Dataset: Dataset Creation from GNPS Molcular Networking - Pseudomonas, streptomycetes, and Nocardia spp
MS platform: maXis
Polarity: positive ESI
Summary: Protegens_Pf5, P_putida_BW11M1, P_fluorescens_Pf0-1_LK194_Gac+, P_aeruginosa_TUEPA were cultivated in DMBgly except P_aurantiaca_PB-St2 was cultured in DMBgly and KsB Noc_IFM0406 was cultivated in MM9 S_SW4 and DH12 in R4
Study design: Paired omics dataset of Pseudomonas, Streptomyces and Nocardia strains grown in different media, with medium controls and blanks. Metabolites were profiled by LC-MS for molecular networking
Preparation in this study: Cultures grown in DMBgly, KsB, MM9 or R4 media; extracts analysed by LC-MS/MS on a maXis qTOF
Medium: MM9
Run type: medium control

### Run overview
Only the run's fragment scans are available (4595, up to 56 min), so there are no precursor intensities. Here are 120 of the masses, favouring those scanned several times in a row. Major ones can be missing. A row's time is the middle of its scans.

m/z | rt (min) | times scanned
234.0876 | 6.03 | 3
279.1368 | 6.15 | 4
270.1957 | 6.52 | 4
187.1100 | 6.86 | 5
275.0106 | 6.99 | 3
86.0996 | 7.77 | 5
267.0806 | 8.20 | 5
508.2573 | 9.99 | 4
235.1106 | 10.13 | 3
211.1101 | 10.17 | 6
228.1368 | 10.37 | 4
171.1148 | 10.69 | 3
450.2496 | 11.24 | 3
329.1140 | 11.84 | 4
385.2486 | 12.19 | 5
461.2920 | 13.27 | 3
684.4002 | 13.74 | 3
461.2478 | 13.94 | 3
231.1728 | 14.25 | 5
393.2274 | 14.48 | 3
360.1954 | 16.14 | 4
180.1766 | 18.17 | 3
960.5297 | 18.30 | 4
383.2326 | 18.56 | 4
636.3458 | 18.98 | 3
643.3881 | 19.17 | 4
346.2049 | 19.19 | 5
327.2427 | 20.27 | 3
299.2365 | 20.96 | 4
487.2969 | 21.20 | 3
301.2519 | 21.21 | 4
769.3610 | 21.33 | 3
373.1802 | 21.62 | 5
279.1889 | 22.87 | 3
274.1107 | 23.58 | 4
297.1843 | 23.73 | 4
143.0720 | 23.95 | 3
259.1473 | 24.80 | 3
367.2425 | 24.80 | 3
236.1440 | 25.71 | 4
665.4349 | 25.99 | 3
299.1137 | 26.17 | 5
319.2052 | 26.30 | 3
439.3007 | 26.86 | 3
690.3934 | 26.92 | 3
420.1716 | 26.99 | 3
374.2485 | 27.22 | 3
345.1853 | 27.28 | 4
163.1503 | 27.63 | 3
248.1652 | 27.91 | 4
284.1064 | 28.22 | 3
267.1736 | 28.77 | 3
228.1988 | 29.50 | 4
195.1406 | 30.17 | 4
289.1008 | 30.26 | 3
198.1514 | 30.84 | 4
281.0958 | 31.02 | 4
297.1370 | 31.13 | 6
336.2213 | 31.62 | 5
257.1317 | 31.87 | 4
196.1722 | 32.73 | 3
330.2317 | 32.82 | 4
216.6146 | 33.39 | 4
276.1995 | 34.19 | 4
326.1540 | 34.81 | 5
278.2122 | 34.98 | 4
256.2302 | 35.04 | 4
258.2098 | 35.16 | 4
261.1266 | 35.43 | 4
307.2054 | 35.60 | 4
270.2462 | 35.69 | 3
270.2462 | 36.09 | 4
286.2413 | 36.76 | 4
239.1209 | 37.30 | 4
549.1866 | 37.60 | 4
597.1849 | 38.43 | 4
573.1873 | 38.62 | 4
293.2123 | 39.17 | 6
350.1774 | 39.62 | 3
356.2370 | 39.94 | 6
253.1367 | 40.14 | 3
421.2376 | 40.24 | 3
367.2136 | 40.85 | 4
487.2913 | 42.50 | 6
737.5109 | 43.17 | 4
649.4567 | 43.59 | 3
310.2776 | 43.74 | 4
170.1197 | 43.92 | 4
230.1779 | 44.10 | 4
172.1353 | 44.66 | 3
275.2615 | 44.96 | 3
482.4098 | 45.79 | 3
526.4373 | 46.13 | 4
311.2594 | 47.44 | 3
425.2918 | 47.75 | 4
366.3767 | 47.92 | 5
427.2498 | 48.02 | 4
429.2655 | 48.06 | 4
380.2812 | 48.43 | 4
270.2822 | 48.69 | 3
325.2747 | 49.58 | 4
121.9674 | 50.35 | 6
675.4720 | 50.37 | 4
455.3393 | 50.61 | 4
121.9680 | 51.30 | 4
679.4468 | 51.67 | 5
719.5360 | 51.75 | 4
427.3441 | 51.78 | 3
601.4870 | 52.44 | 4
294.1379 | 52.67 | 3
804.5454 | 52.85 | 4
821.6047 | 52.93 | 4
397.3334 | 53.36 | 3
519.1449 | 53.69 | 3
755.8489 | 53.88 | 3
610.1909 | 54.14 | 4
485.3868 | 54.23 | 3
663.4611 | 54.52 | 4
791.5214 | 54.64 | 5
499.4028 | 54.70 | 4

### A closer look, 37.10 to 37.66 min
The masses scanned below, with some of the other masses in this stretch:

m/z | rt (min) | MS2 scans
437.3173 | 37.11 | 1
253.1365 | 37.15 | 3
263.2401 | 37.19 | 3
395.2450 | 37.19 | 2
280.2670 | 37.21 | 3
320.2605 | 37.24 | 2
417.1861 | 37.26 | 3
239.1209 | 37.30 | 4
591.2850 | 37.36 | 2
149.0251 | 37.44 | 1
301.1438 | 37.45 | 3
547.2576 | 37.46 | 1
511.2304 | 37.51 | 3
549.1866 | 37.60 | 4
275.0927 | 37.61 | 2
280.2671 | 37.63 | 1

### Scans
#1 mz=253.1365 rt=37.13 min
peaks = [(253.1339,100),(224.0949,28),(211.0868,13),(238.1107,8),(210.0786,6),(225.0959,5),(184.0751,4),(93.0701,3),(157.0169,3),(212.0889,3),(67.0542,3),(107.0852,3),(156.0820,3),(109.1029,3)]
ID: Tentative composition C16H17N2O+.
Peak assignments: m/z 67.0542 C5H7+; m/z 93.0701 C7H9+; m/z 107.0852 C8H11+; m/z 184.0751 C12H10NO+ loss of C4H7N; m/z 210.0786 C13H10N2O+•; m/z 211.0868 C13H11N2O+ loss of C3H6; m/z 224.0949 C14H12N2O+•; m/z 238.1107 C15H14N2O+•; m/z 253.1339 precursor

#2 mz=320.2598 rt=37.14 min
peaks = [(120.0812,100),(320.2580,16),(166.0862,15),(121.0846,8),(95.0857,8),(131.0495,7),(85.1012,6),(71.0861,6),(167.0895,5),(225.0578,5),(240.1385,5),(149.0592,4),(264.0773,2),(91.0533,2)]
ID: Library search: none. No confident formula. By mass alone: 120.0812 C8H10N+, 95.0857 C7H11+, 85.1012 C6H13+, 71.0861 C5H11+. Possible markers: 120.0812 (phenylalanine immonium).

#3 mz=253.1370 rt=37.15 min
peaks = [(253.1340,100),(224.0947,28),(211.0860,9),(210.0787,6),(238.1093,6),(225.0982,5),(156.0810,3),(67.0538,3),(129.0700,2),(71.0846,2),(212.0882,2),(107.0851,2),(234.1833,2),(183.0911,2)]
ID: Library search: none. Tentative formulas, best first: C16H17N2O+, score 0.37. By mass alone: 107.0851 C8H11+, 67.0538 C5H7+.

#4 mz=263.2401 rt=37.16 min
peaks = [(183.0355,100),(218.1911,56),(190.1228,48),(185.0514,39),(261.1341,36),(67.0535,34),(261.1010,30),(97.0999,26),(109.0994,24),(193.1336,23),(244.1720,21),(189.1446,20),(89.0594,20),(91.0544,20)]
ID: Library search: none. No confident formula.

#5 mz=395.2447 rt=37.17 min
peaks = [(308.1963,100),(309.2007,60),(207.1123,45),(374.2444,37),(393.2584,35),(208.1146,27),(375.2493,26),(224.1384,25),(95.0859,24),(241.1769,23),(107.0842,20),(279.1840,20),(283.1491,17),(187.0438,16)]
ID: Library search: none. No confident formula. By mass alone: 95.0859 C7H11+.

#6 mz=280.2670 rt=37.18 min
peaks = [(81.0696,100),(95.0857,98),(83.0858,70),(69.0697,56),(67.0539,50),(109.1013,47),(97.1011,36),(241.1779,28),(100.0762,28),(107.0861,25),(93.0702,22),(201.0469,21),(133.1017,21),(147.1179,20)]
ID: Composition C18H34NO+; not identified further.
Peak assignments: m/z 67.0539 C5H7+; m/z 69.0697 C5H9+; m/z 81.0696 C6H9+; m/z 83.0858 C6H11+; m/z 93.0702 C7H9+; m/z 95.0857 C7H11+; m/z 97.1011 C7H13+; m/z 100.0762 C5H10NO+; m/z 107.0861 C8H11+; m/z 109.1013 C8H13+; m/z 133.1017 C10H13+; m/z 147.1179 C11H15+

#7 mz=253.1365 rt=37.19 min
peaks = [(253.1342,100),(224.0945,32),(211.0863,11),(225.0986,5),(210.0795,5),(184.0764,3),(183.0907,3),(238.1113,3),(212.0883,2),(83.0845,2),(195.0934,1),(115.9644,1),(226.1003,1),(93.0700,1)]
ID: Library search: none. Tentative formulas, best first: C16H17N2O+, score 0.77. The first would be C16H16N2O as [M+H]+. Assuming C16H17N2O+: assigned ions: 211.0863 C13H11N2O+, 184.0764 C12H10NO+. Mass differences fit C3H6 to 211.0863.

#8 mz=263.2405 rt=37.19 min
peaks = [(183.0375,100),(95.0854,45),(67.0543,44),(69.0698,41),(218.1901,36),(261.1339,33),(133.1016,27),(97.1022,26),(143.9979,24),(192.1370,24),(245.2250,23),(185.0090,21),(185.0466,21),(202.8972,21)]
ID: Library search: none. No confident formula.

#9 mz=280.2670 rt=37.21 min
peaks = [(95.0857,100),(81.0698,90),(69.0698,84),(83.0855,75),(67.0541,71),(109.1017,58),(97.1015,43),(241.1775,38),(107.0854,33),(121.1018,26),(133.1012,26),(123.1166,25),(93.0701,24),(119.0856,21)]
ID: Composition C18H34NO+; not identified further.
Peak assignments: m/z 67.0541 C5H7+; m/z 69.0698 C5H9+; m/z 81.0698 C6H9+; m/z 83.0855 C6H11+; m/z 93.0701 C7H9+; m/z 95.0857 C7H11+; m/z 97.1015 C7H13+; m/z 107.0854 C8H11+; m/z 109.1017 C8H13+; m/z 119.0856 C9H11+; m/z 121.1018 C9H13+; m/z 123.1166 C9H15+; m/z 133.1012 C10H13+

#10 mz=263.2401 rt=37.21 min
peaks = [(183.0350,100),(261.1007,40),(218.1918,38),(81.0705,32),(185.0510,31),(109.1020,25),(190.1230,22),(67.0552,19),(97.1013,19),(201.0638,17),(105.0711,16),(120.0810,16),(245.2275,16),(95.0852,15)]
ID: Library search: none. No confident formula. Mass differences fit H2O to 245.2275.

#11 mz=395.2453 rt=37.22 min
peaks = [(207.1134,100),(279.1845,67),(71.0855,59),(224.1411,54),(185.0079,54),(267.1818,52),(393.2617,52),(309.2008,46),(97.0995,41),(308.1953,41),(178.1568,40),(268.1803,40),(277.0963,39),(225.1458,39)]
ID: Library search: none. No confident formula. By mass alone: 71.0855 C5H11+.

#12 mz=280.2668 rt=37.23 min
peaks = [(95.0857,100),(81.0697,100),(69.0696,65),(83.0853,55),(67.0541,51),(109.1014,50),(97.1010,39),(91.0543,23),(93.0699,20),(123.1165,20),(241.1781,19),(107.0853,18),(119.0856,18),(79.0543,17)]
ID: Composition C18H34NO+; not identified further.
Peak assignments: m/z 67.0541 C5H7+; m/z 69.0696 C5H9+; m/z 79.0543 C6H7+; m/z 81.0697 C6H9+; m/z 83.0853 C6H11+; m/z 91.0543 C7H7+; m/z 93.0699 C7H9+; m/z 95.0857 C7H11+; m/z 97.1010 C7H13+; m/z 107.0853 C8H11+; m/z 109.1014 C8H13+; m/z 119.0856 C9H11+; m/z 123.1165 C9H15+

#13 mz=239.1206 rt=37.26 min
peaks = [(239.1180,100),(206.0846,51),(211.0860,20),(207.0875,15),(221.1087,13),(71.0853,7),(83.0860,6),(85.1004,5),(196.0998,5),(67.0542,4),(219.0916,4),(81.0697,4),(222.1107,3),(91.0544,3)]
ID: Likely formula C15H14N2O ([M+H]+, ion C15H15N2O+).
Peak assignments: m/z 67.0542 C5H7+; m/z 81.0697 C6H9+; m/z 91.0544 C7H7+; m/z 206.0846 C14H10N2+•; m/z 211.0860 C13H11N2O+ loss of C2H4; m/z 239.1180 precursor

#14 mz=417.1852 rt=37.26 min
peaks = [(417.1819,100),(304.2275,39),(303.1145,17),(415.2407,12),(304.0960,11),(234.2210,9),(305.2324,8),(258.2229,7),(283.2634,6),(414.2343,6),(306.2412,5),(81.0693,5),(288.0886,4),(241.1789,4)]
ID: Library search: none. No confident formula. By mass alone: 81.0693 C6H9+.

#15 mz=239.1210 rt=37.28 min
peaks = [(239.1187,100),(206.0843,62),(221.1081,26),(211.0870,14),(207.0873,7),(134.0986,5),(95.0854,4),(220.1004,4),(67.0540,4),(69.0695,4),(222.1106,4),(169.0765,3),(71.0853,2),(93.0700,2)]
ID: Likely formula C15H14N2O ([M+H]+, ion C15H15N2O+).
Peak assignments: m/z 67.0540 C5H7+; m/z 69.0695 C5H9+; m/z 95.0854 C7H11+; m/z 169.0765 C11H9N2+ loss of C4H6O; m/z 206.0843 C14H10N2+•; m/z 211.0870 C13H11N2O+ loss of C2H4; m/z 221.1081 C15H13N2+ loss of H2O; m/z 239.1187 precursor

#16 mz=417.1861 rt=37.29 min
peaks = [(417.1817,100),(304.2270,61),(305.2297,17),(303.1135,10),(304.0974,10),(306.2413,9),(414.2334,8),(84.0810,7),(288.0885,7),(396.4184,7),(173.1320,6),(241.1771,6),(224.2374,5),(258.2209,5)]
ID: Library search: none. No confident formula. By mass alone: 173.1320 C13H17+, 84.0810 C5H10N+.

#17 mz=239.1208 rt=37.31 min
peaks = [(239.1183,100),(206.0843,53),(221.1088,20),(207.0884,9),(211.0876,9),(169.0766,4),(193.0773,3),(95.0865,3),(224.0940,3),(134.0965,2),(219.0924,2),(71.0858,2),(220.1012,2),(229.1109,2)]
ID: Likely formula C15H14N2O ([M+H]+, ion C15H15N2O+).
Peak assignments: m/z 95.0865 C7H11+; m/z 134.0965 C9H12N+; m/z 169.0766 C11H9N2+ loss of C4H6O; m/z 206.0843 C14H10N2+•; m/z 211.0876 C13H11N2O+ loss of C2H4; m/z 239.1183 precursor

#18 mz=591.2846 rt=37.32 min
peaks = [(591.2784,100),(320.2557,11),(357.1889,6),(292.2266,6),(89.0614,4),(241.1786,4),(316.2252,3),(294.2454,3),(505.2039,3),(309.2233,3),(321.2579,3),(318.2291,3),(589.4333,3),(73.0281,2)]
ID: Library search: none. No confident formula. By mass alone: 73.0281 C3H5O2+.

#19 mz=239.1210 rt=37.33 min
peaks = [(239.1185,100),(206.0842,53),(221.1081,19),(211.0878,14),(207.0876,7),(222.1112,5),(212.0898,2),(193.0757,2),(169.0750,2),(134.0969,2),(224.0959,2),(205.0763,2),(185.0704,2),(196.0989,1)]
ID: Likely formula C15H14N2O ([M+H]+, ion C15H15N2O+).
Peak assignments: m/z 193.0757 C13H9N2+ loss of C2H6O; m/z 206.0842 C14H10N2+•; m/z 211.0878 C13H11N2O+ loss of C2H4; m/z 221.1081 C15H13N2+ loss of H2O; m/z 239.1185 precursor

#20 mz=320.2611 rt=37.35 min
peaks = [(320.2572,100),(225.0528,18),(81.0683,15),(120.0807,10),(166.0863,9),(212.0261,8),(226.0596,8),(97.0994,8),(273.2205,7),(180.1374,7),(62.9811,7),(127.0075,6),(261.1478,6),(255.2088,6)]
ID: Tentative composition C20H34NO2+.

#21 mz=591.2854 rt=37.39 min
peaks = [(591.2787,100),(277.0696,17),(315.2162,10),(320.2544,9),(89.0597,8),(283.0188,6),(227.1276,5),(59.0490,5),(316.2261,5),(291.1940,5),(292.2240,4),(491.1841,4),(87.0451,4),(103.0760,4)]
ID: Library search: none. No confident formula. By mass alone: 103.0760 C5H11O2+, 89.0597 C4H9O2+, 59.0490 C3H7O+. Possible markers: 89.0597 (polyethylene glycol unit).

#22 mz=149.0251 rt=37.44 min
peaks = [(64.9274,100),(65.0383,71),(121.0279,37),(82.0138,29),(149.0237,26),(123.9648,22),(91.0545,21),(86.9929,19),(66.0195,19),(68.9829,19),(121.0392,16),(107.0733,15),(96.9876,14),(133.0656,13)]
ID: Tentative composition C8H5O3+. Much of the strong signal is not assigned to this ion.

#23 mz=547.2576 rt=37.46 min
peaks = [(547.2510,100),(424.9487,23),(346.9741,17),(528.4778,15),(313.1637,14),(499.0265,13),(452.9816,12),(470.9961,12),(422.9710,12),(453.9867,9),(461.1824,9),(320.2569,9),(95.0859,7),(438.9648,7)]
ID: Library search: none. No confident formula. By mass alone: 95.0859 C7H11+.

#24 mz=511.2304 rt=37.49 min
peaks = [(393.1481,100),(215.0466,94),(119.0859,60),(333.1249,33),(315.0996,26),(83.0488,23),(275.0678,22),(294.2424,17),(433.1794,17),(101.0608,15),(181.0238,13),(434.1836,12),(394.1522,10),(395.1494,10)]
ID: Tentative composition C29H36O6P+.
Candidates for C29H35O6P [M+H]+, with the chance of each: CC(C)(c1ccccc1)c1ccc(OP2(=O)OCC(CO)(CO)CO2)c(C(C)(C)c2ccccc2)c1 (in silico): 10%; none of these: 90%
Peak assignments: m/z 83.0488 C5H7O+; m/z 101.0608 C5H9O2+; m/z 119.0859 C9H11+; m/z 215.0466 C9H12O4P+; m/z 275.0678 C11H16O6P+; m/z 315.0996 C14H20O6P+; m/z 333.1249 C18H22O4P+; m/z 433.1794 C23H30O6P+ loss of C6H6

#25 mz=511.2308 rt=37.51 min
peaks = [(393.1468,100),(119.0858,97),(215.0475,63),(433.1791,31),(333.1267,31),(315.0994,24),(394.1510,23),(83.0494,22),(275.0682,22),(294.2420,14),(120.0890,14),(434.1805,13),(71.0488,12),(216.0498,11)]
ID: Tentative composition C29H36O6P+.
Candidates for C29H35O6P [M+H]+, with the chance of each: CC(C)(c1ccccc1)c1ccc(OP2(=O)OCC(CO)(CO)CO2)c(C(C)(C)c2ccccc2)c1 (in silico): 10%; none of these: 90%
Peak assignments: m/z 71.0488 C4H7O+; m/z 83.0494 C5H7O+; m/z 119.0858 C9H11+; m/z 215.0475 C9H12O4P+; m/z 275.0682 C11H16O6P+; m/z 315.0994 C14H20O6P+; m/z 333.1267 C18H22O4P+; m/z 393.1468 C20H26O6P+; m/z 433.1791 C23H30O6P+ loss of C6H6

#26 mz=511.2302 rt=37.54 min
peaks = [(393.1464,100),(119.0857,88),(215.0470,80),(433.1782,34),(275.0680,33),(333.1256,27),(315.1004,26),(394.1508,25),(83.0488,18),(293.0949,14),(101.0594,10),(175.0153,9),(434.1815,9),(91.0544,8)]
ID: Tentative composition C29H36O6P+.
Candidates for C29H35O6P [M+H]+, with the chance of each: CC(C)(c1ccccc1)c1ccc(OP2(=O)OCC(CO)(CO)CO2)c(C(C)(C)c2ccccc2)c1 (in silico): 10%; none of these: 90%
Peak assignments: m/z 83.0488 C5H7O+; m/z 91.0544 C7H7+; m/z 101.0594 C5H9O2+; m/z 119.0857 C9H11+; m/z 175.0153 C6H8O4P+; m/z 215.0470 C9H12O4P+; m/z 275.0680 C11H16O6P+; m/z 293.0949 C15H18O4P+; m/z 315.1004 C14H20O6P+; m/z 333.1256 C18H22O4P+; m/z 393.1464 C20H26O6P+; m/z 433.1782 C23H30O6P+ loss of C6H6

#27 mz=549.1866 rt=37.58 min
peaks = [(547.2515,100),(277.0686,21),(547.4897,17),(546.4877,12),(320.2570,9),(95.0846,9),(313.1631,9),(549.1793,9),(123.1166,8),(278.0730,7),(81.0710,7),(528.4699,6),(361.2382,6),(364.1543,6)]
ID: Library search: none. No confident formula. By mass alone: 123.1166 C9H15+.

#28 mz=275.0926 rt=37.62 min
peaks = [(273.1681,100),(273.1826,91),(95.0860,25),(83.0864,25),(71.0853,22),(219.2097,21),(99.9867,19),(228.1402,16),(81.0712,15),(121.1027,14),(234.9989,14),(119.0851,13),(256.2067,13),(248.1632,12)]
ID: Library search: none. No confident formula. By mass alone: 119.0851 C9H11+, 95.0860 C7H11+, 71.0853 C5H11+.

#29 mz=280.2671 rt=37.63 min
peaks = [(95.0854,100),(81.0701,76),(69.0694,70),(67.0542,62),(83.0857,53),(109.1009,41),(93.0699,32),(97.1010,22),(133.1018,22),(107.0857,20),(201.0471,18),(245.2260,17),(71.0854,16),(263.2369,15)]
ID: Composition C18H34NO+; not identified further.
Peak assignments: m/z 67.0542 C5H7+; m/z 69.0694 C5H9+; m/z 71.0854 C5H11+; m/z 81.0701 C6H9+; m/z 83.0857 C6H11+; m/z 93.0699 C7H9+; m/z 95.0854 C7H11+; m/z 97.1010 C7H13+; m/z 107.0857 C8H11+; m/z 109.1009 C8H13+; m/z 133.1018 C10H13+; m/z 245.2260 C18H29+ loss of H2O + NH3; m/z 263.2369 C18H31O+ loss of NH3

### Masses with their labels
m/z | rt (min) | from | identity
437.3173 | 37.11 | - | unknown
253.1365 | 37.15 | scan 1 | tentatively C16H17N2O+
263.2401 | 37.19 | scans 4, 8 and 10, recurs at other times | unknown (perhaps background, or a peak's tail)
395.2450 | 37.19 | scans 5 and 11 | unknown
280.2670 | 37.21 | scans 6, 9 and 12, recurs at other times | C18H34NO+ (perhaps background, or a peak's tail)
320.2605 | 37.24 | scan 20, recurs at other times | tentatively C20H34NO2+ (perhaps background, or a peak's tail)
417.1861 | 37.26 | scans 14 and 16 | unknown
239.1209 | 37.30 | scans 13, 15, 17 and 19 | probably C15H14N2O [M+H]+
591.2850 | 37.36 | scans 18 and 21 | unknown
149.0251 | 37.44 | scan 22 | tentatively C8H5O3+ (the spectrum may be mixed)
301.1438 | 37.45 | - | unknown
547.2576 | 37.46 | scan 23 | unknown
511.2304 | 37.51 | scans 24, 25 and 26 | tentatively C29H36O6P+
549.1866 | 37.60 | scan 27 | unknown
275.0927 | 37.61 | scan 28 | unknown
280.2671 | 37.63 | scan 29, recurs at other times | C18H34NO+ (perhaps background, or a peak's tail)